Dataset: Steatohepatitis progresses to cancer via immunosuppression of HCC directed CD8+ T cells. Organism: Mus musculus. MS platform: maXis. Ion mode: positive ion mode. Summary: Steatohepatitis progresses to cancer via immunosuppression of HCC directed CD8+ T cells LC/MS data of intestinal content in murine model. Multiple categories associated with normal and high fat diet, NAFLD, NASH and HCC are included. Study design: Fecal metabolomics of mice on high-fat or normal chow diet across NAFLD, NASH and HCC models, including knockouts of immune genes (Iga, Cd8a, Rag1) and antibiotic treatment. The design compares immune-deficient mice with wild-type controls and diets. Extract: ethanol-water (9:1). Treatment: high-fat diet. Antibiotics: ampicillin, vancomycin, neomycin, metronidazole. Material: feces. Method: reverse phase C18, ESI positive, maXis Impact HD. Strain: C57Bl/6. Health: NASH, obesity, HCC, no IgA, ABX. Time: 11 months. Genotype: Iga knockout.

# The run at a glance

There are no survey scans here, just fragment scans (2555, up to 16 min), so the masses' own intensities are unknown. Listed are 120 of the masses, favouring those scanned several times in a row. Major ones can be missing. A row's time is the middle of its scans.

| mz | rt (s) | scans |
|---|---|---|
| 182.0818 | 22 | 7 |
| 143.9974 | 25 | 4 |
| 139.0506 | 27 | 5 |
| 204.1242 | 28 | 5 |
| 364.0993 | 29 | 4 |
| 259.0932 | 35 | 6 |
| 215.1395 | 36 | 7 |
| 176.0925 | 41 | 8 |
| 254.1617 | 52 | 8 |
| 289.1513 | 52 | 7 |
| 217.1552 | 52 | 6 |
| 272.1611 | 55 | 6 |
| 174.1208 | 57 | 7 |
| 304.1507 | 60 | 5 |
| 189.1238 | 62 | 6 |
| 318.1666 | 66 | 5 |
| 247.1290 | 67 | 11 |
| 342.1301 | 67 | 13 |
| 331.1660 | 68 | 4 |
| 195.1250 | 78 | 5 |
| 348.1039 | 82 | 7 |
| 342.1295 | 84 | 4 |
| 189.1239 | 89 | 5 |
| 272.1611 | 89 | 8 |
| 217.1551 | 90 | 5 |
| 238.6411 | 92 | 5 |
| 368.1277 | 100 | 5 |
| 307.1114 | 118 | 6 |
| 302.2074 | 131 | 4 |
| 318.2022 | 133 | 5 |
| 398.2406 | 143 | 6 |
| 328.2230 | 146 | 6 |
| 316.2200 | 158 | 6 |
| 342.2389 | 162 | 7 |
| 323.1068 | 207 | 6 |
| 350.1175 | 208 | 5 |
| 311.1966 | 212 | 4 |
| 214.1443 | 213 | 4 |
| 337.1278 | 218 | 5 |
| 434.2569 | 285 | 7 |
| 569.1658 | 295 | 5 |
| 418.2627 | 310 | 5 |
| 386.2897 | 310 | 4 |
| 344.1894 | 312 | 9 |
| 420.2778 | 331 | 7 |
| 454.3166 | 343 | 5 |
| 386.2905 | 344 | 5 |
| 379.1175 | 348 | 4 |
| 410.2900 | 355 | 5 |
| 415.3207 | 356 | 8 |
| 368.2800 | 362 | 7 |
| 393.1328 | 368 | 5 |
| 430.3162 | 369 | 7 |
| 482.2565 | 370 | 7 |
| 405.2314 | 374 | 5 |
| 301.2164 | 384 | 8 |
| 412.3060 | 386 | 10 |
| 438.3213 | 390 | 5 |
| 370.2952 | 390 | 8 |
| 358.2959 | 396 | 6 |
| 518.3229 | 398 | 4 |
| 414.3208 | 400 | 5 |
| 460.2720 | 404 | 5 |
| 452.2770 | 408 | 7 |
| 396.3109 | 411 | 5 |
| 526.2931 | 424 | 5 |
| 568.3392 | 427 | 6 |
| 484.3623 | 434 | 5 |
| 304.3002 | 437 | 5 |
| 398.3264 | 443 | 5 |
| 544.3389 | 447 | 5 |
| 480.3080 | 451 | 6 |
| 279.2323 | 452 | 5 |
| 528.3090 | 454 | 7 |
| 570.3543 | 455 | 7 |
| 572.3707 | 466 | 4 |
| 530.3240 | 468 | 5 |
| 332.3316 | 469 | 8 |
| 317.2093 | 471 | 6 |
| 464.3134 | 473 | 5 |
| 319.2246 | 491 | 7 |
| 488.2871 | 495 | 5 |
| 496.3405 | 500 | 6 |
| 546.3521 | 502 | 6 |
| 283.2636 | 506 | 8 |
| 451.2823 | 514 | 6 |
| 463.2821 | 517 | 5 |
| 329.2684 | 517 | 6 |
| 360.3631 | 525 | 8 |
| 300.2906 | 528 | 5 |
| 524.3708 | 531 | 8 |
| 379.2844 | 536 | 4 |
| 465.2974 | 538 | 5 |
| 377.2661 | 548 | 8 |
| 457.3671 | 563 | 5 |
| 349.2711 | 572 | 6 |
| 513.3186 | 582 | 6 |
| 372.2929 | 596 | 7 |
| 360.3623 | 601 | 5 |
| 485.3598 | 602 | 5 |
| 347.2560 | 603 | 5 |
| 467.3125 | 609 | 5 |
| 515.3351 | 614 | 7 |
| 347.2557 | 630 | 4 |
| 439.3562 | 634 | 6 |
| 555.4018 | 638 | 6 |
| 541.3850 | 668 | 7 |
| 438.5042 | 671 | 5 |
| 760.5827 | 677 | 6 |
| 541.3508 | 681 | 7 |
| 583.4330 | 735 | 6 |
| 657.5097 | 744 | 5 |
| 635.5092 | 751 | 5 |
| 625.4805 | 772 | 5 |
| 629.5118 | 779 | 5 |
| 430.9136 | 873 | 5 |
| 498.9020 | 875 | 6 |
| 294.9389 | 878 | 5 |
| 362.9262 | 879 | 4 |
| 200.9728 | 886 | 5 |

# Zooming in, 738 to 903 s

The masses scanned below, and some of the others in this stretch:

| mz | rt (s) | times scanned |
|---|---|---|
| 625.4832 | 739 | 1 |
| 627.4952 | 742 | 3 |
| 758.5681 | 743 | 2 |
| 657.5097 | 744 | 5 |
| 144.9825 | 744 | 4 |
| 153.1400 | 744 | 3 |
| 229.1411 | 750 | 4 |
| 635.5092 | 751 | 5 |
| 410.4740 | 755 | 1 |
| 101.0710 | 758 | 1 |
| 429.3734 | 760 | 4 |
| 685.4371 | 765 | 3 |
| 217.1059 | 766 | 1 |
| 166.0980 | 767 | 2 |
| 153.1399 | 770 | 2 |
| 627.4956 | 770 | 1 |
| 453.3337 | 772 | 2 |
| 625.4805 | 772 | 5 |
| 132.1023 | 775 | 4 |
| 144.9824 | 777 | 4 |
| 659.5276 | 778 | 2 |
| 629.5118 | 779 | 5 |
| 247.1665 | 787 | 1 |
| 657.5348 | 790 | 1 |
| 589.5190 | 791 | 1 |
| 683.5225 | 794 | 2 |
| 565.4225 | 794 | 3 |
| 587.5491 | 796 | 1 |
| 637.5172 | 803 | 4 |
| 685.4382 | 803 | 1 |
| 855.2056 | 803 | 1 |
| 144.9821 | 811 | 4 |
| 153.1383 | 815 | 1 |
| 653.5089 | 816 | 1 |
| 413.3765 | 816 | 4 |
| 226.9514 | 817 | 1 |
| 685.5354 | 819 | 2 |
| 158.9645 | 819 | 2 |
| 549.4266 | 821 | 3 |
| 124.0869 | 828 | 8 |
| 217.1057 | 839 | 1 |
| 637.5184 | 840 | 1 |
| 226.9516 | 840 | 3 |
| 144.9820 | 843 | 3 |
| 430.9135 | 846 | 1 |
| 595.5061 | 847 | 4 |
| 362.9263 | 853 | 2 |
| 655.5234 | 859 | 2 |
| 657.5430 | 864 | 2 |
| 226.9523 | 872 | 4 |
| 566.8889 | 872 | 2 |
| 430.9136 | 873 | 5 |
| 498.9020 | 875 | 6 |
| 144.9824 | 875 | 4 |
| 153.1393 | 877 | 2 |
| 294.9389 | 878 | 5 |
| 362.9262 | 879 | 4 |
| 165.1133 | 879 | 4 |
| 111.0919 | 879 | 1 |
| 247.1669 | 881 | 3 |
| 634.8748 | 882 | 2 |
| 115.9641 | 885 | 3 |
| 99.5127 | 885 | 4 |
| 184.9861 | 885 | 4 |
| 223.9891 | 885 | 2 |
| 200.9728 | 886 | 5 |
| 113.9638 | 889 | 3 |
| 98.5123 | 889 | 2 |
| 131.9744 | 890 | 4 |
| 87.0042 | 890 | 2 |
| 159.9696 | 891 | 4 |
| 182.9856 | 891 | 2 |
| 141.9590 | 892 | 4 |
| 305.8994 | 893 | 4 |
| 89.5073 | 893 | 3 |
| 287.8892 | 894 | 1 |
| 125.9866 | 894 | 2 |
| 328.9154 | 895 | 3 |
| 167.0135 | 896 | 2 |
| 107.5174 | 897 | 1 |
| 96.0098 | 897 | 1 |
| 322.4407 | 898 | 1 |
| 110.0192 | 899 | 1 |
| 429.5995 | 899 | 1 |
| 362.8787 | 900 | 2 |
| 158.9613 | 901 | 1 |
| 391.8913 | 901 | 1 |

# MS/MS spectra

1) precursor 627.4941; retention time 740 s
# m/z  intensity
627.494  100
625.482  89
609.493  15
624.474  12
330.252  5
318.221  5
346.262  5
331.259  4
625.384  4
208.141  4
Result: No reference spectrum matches. Tentative formulas, best first: C35H67N2O7+, score 0.15.

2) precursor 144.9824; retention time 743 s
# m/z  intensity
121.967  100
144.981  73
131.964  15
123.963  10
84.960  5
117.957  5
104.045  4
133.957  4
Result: Likely inorganic or metal-containing ion.

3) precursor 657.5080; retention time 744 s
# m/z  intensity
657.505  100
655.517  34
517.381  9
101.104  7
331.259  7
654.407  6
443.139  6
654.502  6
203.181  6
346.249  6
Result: Tentative composition C39H70NaO6+. This scan alone may not settle the call.

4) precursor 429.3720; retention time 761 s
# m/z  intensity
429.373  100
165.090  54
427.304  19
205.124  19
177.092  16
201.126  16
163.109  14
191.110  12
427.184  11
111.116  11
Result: Tentative composition C29H49O2+.

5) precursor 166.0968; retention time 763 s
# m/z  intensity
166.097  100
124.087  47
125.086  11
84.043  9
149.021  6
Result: Tentative composition C8H12N3O+.
Assigned peaks: 166.097: C8H12N3O+ (precursor); 124.087: C6H10N3+ (loss of C2H2O)

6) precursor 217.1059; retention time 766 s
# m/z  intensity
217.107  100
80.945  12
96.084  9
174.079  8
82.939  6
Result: Likely inorganic or metal-containing ion. This scan alone may not settle the call.

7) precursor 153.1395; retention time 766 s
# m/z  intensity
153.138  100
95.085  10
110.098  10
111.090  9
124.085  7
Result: The ion is C9H17N2+.
Assigned peaks: 153.138: C9H17N2+ (precursor); 110.098: C7H12N+ (loss of C2H5N); 95.085: C7H11+ (loss of C2H6N2)

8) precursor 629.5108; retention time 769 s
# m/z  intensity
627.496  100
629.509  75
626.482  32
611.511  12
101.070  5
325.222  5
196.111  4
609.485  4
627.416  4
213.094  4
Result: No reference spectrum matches. Tentative formulas, best first: C35H69N2O7+, score 0.15. Low-mass fragments fit 101.070 C4H9N2O+.

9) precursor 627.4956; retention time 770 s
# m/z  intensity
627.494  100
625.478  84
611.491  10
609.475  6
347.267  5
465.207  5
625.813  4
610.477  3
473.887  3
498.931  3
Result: Tentative composition C38H68NaO5+. This scan alone may not settle the call.

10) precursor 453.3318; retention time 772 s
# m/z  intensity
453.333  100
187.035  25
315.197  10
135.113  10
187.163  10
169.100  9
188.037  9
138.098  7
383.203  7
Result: Tentative composition C28H46NaO3+. This ion alone may not settle the call.

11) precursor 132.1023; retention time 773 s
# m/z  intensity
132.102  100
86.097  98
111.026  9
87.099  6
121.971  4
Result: [M+H]+ of C6H13NO2; a weak lead is Leucine, CC(C)CC(N)C(=O)O or something close to it. Class: Carboxylic acids and derivatives.
Assigned peaks: 132.102: C6H14NO2+ (precursor); 86.097: C5H12N+ (loss of CH2O2)

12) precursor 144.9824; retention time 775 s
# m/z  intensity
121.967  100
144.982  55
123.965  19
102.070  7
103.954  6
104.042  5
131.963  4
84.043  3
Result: Likely inorganic or metal-containing ion.

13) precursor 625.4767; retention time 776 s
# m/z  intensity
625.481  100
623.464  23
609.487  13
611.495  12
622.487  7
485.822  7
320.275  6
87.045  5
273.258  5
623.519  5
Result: The ion is C38H66NaO5+. This ion alone may not settle the call.

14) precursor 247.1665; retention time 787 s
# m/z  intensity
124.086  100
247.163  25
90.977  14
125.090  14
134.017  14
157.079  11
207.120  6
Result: The ion is C12H19N6+.
Assigned peaks: 124.086: C6H10N3+ (loss of C6H9N3)

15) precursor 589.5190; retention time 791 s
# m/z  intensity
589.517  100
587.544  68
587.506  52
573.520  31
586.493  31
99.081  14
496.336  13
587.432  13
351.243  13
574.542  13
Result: Tentative composition C38H69O4+. This scan alone may not settle the call.

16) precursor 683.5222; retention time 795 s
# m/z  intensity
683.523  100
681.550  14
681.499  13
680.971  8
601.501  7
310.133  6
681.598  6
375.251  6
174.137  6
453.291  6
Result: Tentative composition C43H71O6+. This scan alone may not settle the call.

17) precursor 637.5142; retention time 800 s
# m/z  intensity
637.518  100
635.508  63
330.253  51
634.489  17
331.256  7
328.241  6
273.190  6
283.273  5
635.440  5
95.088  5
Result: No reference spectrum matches. No confident formula.

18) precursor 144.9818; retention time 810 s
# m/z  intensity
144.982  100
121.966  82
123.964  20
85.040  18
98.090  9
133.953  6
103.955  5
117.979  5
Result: Likely inorganic or metal-containing ion.

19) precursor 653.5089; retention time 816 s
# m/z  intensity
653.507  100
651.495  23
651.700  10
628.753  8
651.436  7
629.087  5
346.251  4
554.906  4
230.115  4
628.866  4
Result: Tentative composition C40H70NaO5+. This ion alone may not settle the call.

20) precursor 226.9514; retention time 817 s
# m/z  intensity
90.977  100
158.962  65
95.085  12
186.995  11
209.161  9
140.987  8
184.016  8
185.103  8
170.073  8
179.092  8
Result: Likely salt cluster ion. This scan alone may not settle the call.

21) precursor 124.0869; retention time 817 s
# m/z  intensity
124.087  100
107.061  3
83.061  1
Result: The ion is C6H10N3+. Class: Diazines.
Assigned peaks: 124.087: C6H10N3+ (precursor); 107.061: C6H7N2+ (loss of NH3); 83.061: C4H7N2+ (loss of C2H3N)

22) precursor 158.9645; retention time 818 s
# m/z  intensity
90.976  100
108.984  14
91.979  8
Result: Likely salt cluster ion.

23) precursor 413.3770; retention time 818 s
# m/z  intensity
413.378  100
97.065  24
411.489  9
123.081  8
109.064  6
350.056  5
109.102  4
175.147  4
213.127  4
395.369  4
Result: Tentative composition C29H49O+. Class: Steroids and steroid derivatives.
Assigned peaks: 413.378: C29H49O+ (precursor); 395.369: C29H47+ (loss of H2O); 175.147: C13H19+; 123.081: C8H11O+; 109.102: C8H13+; 109.064: C7H9O+; 97.065: C6H9O+
Structure candidates for C29H48O [M+H]+, most likely first: CC(C)C(C)CCC(C)C1CCC2C3C(C)CC4=CC(=O)CCC4(C)C3CCC12C 6%; CCC(CCC(C)C1CCC2C3CC=C4C(=O)CCCC4(C)C3CCC12C)C(C)C 4%; not listed 90%

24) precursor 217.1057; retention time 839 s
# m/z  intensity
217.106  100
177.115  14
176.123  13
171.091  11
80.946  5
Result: Likely inorganic or metal-containing ion. This scan alone may not settle the call.

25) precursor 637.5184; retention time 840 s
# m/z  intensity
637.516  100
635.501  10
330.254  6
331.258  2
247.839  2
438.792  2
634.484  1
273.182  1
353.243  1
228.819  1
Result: Tentative composition C40H70NaO4+. This ion alone may not settle the call.

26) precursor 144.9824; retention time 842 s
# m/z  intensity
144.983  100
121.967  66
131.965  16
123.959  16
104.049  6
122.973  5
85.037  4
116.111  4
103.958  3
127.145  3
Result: Likely inorganic or metal-containing ion.

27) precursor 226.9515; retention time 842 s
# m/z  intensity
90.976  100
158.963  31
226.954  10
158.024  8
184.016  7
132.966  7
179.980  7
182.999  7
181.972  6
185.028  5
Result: Likely salt cluster ion. This scan alone may not settle the call.

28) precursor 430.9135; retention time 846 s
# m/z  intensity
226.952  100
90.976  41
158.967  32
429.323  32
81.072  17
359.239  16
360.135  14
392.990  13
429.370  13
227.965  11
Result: Likely salt cluster ion.

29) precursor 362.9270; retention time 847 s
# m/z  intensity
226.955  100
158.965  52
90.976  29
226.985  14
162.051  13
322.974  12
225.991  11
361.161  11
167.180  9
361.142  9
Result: Likely salt cluster ion.

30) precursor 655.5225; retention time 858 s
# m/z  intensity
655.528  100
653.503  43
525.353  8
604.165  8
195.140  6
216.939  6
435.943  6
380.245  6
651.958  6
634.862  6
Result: Tentative composition C40H72NaO5+. This scan alone may not settle the call.

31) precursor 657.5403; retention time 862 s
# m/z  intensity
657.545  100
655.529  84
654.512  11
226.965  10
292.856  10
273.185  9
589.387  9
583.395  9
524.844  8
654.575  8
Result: Tentative composition C46H73S+. This scan alone may not settle the call.

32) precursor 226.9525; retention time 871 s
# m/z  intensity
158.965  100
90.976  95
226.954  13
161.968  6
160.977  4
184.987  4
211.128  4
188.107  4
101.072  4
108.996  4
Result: Likely salt cluster ion.

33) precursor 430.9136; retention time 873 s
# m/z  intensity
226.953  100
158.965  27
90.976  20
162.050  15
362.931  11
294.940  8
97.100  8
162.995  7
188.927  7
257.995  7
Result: Likely salt cluster ion.

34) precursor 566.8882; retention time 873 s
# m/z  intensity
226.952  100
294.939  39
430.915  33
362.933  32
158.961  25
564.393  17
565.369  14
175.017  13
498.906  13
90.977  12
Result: Likely salt cluster ion. This scan alone may not settle the call.

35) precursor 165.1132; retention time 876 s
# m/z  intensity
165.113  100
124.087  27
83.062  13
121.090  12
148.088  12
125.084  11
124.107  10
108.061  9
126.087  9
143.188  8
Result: Tentative composition C8H13N4+.

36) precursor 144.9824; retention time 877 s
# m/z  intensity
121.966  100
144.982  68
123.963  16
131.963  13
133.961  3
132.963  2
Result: Likely inorganic or metal-containing ion.

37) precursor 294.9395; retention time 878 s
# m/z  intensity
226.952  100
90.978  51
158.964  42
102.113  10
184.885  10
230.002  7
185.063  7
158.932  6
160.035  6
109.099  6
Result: Likely salt cluster ion.

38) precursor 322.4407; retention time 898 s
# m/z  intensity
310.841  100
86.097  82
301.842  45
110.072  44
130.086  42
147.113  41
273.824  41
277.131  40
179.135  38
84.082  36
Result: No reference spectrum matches. No confident formula. Low-mass fragments fit 86.097 C5H12N+, 84.082 C5H10N+.

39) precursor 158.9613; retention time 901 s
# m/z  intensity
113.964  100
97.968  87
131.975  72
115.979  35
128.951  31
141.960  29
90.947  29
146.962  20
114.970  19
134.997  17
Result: Likely inorganic or metal-containing ion.

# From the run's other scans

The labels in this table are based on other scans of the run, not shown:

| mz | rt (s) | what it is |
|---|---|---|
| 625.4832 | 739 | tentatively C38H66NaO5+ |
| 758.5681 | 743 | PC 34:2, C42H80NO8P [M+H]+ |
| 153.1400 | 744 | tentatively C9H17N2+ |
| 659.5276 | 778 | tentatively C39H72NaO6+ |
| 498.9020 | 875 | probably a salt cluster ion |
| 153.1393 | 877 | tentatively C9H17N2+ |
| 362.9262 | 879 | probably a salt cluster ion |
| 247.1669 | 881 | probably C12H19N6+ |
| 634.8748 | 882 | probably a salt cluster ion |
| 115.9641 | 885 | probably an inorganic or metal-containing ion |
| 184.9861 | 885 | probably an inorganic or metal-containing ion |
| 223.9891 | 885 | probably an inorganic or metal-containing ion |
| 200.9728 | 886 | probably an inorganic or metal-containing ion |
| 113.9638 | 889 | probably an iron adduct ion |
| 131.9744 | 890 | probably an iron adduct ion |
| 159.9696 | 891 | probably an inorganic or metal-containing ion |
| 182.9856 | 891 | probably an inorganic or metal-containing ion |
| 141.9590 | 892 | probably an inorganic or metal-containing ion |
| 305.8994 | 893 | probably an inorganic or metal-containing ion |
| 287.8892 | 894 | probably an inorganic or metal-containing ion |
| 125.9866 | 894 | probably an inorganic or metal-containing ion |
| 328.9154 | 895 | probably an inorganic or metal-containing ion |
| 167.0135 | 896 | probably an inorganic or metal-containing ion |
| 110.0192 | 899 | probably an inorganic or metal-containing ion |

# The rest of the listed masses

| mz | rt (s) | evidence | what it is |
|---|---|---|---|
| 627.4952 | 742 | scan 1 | unlabelled |
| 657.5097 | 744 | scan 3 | tentatively C39H70NaO6+ |
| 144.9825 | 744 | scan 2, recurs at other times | probably an inorganic or metal-containing ion (perhaps background, or a peak's tail) |
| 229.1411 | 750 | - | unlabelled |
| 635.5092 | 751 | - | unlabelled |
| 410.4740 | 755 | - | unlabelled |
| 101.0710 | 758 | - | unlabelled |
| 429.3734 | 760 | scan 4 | tentatively C29H49O2+ |
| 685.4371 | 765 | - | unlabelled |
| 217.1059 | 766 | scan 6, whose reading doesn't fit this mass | unlabelled |
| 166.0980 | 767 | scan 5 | tentatively C8H12N3O+ |
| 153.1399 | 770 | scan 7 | C9H17N2+ |
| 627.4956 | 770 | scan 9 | tentatively C38H68NaO5+ |
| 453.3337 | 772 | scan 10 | tentatively C28H46NaO3+ |
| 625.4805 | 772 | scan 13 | probably C38H66NaO5+ |
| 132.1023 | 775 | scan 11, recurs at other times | tentatively Leucine or an isomer, C6H13NO2 [M+H]+ (perhaps background, or a peak's tail) |
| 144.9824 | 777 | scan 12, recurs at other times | probably an inorganic or metal-containing ion (perhaps background, or a peak's tail) |
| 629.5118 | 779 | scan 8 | unlabelled |
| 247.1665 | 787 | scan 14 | C12H19N6+ |
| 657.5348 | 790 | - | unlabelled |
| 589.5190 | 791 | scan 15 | tentatively C38H69O4+ |
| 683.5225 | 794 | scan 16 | tentatively C43H71O6+ |
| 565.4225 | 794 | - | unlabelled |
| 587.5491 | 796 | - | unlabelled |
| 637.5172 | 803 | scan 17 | unlabelled |
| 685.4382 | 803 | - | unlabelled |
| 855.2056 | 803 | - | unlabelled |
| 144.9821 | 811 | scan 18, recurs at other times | probably an inorganic or metal-containing ion (perhaps background, or a peak's tail) |
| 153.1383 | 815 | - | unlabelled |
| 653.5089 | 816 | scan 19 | tentatively C40H70NaO5+ |
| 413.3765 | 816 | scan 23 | tentatively C29H49O+ |
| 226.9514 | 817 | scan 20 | probably a salt cluster ion |
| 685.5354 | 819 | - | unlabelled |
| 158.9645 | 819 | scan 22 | probably a salt cluster ion |
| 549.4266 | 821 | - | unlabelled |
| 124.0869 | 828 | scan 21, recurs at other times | C6H10N3+ (perhaps background, or a peak's tail) |
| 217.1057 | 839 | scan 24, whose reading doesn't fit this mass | unlabelled |
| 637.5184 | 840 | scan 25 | tentatively C40H70NaO4+ |
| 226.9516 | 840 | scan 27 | probably a salt cluster ion |
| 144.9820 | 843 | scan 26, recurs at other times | probably an inorganic or metal-containing ion (perhaps background, or a peak's tail) |
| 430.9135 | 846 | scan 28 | probably a salt cluster ion |
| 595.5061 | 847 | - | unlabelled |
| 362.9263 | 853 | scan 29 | probably a salt cluster ion |
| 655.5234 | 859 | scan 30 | tentatively C40H72NaO5+ |
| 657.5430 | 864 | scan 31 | tentatively C46H73S+ |
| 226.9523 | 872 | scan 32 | probably a salt cluster ion |
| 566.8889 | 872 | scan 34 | probably a salt cluster ion |
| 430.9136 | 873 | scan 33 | probably a salt cluster ion |
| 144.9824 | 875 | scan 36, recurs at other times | probably an inorganic or metal-containing ion (perhaps background, or a peak's tail) |
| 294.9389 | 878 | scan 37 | probably a salt cluster ion |
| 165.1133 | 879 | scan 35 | tentatively C8H13N4+ |
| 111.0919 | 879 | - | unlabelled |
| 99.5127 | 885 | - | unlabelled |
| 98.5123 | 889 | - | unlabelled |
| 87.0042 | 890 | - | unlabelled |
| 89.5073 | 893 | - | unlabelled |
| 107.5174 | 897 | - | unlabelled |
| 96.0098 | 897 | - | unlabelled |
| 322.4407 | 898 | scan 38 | unlabelled |
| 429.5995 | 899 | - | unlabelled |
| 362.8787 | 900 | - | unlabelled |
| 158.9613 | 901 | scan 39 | probably an inorganic or metal-containing ion |
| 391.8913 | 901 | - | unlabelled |